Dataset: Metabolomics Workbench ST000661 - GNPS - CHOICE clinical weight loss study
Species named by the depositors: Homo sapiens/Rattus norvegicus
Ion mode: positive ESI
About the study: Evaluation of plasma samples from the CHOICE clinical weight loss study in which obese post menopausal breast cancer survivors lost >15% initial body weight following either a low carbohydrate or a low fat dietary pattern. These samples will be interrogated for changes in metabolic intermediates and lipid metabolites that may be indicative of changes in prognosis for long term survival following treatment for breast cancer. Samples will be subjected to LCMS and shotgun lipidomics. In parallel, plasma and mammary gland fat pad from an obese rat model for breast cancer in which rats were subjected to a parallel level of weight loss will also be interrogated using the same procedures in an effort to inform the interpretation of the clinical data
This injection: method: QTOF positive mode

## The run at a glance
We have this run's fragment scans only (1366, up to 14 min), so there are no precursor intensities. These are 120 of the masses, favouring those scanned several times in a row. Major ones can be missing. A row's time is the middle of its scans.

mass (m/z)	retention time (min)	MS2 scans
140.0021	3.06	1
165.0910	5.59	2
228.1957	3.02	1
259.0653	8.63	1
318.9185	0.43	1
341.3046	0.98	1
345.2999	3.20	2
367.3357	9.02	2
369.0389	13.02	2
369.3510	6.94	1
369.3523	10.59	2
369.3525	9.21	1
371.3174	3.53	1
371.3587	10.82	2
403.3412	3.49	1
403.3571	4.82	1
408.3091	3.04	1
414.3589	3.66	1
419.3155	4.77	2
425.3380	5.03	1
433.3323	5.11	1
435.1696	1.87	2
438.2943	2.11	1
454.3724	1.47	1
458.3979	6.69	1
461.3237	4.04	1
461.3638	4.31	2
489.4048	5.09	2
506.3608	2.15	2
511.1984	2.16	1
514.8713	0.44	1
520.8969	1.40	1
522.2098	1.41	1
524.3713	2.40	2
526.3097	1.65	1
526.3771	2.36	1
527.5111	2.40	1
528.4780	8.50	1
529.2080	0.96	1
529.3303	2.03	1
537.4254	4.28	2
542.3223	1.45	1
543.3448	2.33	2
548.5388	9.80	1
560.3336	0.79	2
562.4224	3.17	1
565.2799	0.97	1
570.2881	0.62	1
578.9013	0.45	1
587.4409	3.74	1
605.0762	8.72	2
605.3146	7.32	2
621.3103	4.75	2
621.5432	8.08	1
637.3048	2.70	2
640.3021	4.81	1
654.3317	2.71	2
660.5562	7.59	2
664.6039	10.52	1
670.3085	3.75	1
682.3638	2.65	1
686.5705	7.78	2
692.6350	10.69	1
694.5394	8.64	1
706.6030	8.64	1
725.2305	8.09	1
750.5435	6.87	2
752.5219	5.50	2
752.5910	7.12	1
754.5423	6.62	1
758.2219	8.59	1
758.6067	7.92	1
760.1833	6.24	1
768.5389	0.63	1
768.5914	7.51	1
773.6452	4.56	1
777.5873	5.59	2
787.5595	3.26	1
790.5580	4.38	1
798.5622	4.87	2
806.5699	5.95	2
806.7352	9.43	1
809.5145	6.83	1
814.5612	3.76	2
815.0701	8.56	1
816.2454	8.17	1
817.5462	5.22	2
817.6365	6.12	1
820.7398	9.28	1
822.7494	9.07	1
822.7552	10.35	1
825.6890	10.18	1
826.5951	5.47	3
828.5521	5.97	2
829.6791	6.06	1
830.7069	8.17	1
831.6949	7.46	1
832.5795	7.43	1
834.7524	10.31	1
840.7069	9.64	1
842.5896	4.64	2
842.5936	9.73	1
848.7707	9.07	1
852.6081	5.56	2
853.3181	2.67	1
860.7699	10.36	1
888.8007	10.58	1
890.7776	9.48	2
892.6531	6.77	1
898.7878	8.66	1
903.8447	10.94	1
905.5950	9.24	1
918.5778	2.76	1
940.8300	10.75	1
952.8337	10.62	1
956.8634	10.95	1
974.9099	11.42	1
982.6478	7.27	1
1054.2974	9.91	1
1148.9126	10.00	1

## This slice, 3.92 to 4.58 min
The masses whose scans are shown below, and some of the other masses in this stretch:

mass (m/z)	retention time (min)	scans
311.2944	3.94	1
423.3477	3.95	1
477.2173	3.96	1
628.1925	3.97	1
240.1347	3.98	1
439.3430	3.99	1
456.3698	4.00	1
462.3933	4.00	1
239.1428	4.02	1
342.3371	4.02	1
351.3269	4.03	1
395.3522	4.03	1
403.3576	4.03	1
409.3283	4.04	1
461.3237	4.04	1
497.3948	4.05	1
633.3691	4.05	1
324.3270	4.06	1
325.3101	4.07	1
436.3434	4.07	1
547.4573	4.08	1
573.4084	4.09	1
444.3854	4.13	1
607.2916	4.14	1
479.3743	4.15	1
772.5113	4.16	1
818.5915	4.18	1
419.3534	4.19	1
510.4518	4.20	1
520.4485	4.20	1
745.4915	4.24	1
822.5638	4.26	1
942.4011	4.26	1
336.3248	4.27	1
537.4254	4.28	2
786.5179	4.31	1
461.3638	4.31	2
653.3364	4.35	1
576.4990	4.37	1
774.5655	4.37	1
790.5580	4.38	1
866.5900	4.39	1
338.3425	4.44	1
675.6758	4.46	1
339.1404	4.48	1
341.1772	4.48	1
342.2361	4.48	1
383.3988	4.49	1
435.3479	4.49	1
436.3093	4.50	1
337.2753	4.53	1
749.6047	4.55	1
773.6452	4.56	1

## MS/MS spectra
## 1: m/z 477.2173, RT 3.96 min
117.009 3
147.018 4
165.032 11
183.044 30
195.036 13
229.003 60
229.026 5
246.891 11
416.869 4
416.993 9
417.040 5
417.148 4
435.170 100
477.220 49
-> Tentative composition C22H39O7P2+. Confidence 0.74.
Annotated peaks:
- 165.032 C5H10O4P+
- 183.044 C12H7O2+
- 229.003 C5H11O6P2+
- 435.170 C19H33O7P2+
- 477.220 C22H39O7P2+ (precursor)

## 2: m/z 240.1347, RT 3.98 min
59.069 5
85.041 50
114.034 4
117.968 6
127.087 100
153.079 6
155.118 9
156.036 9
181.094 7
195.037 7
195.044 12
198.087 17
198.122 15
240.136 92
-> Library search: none. No confident formula. Mass differences fit C3H6 to 198.087. Fragments with one fitting formula: 127.087 C6H11N2O+.

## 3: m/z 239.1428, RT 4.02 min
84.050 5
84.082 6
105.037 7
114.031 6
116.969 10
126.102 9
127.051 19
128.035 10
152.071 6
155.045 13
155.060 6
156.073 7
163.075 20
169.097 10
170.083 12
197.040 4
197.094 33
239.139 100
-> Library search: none. No confident formula.

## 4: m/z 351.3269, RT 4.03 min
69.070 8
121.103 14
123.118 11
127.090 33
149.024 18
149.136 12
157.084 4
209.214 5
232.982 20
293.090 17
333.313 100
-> Tentative composition C23H43O2+. A better scan would help confirm this.

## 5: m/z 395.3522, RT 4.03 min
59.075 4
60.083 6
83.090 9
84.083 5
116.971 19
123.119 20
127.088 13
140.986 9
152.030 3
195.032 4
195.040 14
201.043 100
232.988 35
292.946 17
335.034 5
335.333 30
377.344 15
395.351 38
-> Tentative composition C25H47O3+. A better scan would help confirm this. Much of the strong signal is not assigned to this ion.

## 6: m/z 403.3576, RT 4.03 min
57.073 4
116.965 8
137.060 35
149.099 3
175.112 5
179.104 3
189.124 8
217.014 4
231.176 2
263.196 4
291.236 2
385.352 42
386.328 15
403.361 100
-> Composition C27H47O2+; not identified further. A better scan would help confirm this.

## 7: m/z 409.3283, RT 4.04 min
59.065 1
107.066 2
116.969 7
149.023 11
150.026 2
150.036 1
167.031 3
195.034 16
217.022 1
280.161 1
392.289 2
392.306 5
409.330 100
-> Tentative composition C23H46NaO4+. This ion alone may not settle the call.

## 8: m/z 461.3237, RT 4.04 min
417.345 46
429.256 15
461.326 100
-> Composition C26H46NaO5+; not identified further. This ion alone may not settle the call.

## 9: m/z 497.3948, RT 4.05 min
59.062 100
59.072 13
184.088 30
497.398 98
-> Composition C28H53N2O5+; not identified further. This ion alone may not settle the call.

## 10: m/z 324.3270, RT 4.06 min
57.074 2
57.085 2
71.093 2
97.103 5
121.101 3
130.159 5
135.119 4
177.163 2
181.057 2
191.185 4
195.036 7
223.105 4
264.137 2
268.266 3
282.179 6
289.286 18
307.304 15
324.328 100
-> Tentative composition C21H42NO+. This ion alone may not settle the call.

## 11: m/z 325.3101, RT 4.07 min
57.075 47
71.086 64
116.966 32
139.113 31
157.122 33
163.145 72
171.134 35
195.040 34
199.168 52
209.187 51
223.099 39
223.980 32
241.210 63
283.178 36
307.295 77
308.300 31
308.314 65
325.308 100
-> Tentative composition C21H41O2+.

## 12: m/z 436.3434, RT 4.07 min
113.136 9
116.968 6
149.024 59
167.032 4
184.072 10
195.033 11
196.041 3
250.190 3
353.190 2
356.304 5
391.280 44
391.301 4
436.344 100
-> Composition C26H46NO4+; not identified further. A better scan would help confirm this.

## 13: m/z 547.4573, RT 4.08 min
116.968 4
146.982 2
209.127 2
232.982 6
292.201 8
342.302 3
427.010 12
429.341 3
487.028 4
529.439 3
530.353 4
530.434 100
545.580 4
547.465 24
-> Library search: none. Ranked ion formulas (unconfirmed): C32H59N4O3+ 0.49. Mass differences fit NH3 to 530.434.

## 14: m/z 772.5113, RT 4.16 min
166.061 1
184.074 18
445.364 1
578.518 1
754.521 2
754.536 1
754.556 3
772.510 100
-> Likely the lipid PS 35:3 (C41H74NO10P, [M+H]+). Confidence 0.72.
Annotated peaks:
- 184.074 C5H15NO4P+
- 772.510 C41H75NO10P+ (precursor)

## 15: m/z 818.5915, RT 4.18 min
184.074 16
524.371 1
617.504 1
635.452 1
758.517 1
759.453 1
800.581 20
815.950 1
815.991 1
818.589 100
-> C44H85NO10P+; most likely C44H84NO10P as [M+H]+. No structure assigned. Confidence 0.74. Likely class: Glycerophospholipids. A better scan would help confirm this.
Annotated peaks:
- 184.074 C5H15NO4P+
- 800.581 C44H83NO9P+
- 818.589 C44H85NO10P+ (precursor)

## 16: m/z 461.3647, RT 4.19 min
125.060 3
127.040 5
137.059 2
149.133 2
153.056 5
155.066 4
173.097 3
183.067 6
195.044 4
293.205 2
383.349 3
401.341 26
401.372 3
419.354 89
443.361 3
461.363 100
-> Tentative composition C29H49O4+. A better scan would help confirm this. Confidence 0.89.
Annotated peaks:
- 127.040 C6H7O3+
- 153.056 C8H9O3+
- 183.067 C9H11O4+
- 401.341 C27H45O2+
- 419.354 C27H47O3+
- 461.363 C29H49O4+ (precursor)

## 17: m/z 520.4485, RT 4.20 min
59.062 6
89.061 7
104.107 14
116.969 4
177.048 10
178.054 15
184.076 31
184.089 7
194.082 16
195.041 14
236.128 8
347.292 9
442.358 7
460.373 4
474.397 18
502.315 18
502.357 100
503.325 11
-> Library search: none. No confident formula. Fragments with one fitting formula: 104.107 C5H14NO+, 89.061 C4H9O2+.

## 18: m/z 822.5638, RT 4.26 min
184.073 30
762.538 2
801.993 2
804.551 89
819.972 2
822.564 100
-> Likely the lipid PC 38:6;O (C46H80NO9P, [M+H]+). Confidence 0.83.
Annotated peaks:
- 184.073 C5H15NO4P+
- 804.551 C46H79NO8P+
- 822.564 C46H81NO9P+ (precursor)

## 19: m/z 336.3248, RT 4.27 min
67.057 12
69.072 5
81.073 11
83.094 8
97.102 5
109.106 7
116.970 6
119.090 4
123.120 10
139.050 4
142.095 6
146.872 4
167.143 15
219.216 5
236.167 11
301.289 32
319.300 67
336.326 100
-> Tentative composition C22H42NO+. Confidence 0.53.
Annotated peaks:
- 97.102 C7H13+
- 167.143 C11H19O+
- 301.289 C22H37+
- 319.300 C22H39O+
- 336.326 C22H42NO+ (precursor)

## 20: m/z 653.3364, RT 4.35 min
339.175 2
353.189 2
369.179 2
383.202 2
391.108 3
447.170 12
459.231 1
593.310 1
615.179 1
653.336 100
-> Tentative composition C33H50N4NaO6S+. A better scan would help confirm this. Confidence 0.67.
Possible structures for C33H50N4O6S [M+Na]+ (probability):
- 0.31 Remikiren, CC(C)(C)S(=O)(=O)CC(Cc1ccccc1)C(=O)NC(Cc1cnc[nH]1)C(=O)NC(CC1CCCCC1)C(O)C(O)C1CC1
- 0.69 none of these

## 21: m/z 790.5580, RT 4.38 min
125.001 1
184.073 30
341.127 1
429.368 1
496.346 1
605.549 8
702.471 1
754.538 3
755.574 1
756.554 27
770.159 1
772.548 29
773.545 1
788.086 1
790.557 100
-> Tentative composition C42H81NO10P+. Confidence 0.69.
Annotated peaks:
- 184.073 C5H15NO4P+
- 605.549 C39H73O4+
- 702.471 C37H69NO9P+
- 754.538 C42H77NO8P+
- 772.548 C42H79NO9P+
- 790.557 C42H81NO10P+ (precursor)

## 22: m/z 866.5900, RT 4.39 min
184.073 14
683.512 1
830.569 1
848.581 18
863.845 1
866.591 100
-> Likely the lipid PC 40:6;O2 (C48H84NO10P, [M+H]+). Confidence 0.73.
Annotated peaks:
- 184.073 C5H15NO4P+
- 848.581 C48H83NO9P+
- 866.591 C48H85NO10P+ (precursor)

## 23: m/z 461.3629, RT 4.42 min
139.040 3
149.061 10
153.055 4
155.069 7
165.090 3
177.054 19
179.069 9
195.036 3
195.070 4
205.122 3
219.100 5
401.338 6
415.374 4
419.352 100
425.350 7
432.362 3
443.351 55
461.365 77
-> C29H49O4+; most likely C29H48O4 as [M+H]+. No structure assigned. Confidence 0.83.
Possible structures for C29H48O4 [M+H]+ (probability):
- 0.06 Cc1c(O)c(C)c(C(=O)O)c2c1CCC(C)(CCCC(C)CCCC(C)CCCC(C)C)O2
- 0.05 Cc1c(C)c2c(c(C(=O)O)c1O)CCC(C)(CCCC(C)CCCC(C)CCCC(C)C)O2
- 0.89 none of these
Annotated peaks:
- 149.061 C9H9O2+
- 177.054 C10H9O3+
- 419.352 C27H47O3+
- 443.351 C29H47O3+
- 461.365 C29H49O4+ (precursor)

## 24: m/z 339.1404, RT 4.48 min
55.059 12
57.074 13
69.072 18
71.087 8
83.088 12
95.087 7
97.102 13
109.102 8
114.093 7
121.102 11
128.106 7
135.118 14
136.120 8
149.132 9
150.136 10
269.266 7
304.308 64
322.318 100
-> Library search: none. No confident formula. Fragments with one fitting formula: 149.132 C11H17+, 135.118 C10H15+, 121.102 C9H13+, 109.102 C8H13+, 97.102 C7H13+, 71.087 C5H11+.

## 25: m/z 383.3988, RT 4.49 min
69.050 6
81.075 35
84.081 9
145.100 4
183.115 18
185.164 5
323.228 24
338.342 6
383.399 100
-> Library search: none. No confident formula. Mass differences fit C2H7N to 338.342. Fragments with one fitting formula: 84.081 C5H10N+.

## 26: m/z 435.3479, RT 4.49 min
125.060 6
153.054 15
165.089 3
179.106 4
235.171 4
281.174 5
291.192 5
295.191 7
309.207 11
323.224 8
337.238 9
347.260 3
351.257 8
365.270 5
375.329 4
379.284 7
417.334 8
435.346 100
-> Tentative composition C27H47O4+. Confidence 0.78.
Annotated peaks:
- 125.060 C7H9O2+
- 153.054 C8H9O3+
- 179.106 C11H15O2+
- 235.171 C15H23O2+
- 281.174 C16H25O4+
- 295.191 C17H27O4+
- 309.207 C18H29O4+
- 323.224 C19H31O4+
- 337.238 C20H33O4+
- 347.260 C22H35O3+
- 365.270 C22H37O4+
- 375.329 C25H43O2+
- 379.284 C23H39O4+
- 435.346 C27H47O4+ (precursor)

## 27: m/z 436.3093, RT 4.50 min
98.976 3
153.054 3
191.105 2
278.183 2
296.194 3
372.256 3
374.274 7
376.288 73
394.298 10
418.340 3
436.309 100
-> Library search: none. No confident formula. Mass differences fit C2H2O to 394.298, C2H4O2 to 376.288.

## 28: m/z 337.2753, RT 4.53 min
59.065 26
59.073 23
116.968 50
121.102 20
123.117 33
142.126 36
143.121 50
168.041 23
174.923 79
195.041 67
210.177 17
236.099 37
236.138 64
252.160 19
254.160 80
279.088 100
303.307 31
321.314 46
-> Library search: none. No confident formula. Fragments with one fitting formula: 123.117 C9H15+, 121.102 C9H13+.

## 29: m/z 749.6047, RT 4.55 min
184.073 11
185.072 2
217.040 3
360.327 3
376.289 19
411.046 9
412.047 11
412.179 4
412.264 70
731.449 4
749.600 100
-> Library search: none. Ranked ion formulas (unconfirmed): C44H81N2O7+ 0.13.

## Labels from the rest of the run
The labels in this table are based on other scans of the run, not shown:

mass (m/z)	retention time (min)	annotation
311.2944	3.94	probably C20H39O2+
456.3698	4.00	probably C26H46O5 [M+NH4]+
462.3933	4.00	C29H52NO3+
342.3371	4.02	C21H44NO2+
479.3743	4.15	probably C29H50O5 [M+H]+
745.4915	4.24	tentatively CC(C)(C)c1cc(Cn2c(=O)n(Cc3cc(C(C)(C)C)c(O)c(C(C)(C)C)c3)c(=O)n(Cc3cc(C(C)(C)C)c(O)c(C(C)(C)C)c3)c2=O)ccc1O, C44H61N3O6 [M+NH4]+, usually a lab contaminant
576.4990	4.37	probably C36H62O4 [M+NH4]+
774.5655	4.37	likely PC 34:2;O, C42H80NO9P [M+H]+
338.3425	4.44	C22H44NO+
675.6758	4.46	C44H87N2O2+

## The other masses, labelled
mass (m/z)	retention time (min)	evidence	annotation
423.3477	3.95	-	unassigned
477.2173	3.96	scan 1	tentatively C22H39O7P2+
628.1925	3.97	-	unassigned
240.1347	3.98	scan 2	unassigned
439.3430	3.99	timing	probably [M+H]+ of the molecule that gives 456.3698 (C26H46O5)
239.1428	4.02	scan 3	unassigned
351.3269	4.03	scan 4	tentatively C23H43O2+
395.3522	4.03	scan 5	tentatively C25H47O3+ (the spectrum may be mixed)
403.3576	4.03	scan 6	probably C27H47O2+
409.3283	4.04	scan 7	tentatively C23H46NaO4+
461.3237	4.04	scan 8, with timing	probably [M+Na]+ of the molecule that gives 456.3698 (C26H46O5)
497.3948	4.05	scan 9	probably C28H53N2O5+
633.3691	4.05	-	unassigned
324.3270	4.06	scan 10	tentatively C21H42NO+
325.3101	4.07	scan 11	tentatively C21H41O2+
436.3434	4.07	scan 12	probably C26H46NO4+
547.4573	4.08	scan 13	unassigned
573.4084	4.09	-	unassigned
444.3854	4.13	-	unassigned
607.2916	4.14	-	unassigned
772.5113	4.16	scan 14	likely PS 35:3, C41H74NO10P [M+H]+
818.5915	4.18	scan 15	probably C44H84NO10P [M+H]+
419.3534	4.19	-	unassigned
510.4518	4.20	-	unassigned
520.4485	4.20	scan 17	unassigned
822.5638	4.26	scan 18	likely PC 38:6;O, C46H80NO9P [M+H]+
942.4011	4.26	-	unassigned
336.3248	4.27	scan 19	tentatively C22H42NO+
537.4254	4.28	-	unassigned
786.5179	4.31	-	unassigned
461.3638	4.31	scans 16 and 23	probably C29H48O4 [M+H]+
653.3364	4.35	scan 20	tentatively C33H50N4NaO6S+
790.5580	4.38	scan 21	tentatively C42H81NO10P+
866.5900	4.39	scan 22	likely PC 40:6;O2, C48H84NO10P [M+H]+
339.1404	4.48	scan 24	unassigned
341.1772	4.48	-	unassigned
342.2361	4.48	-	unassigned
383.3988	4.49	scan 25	unassigned
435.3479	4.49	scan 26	tentatively C27H47O4+
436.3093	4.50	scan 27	unassigned
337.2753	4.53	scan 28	unassigned
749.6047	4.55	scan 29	unassigned
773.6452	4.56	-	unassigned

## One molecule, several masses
- At 4.00 min, 3 masses probably come from one molecule, C26H46O5: 456.3698 [M+NH4]+, 439.3430 [M+H]+ and 461.3237 [M+Na]+.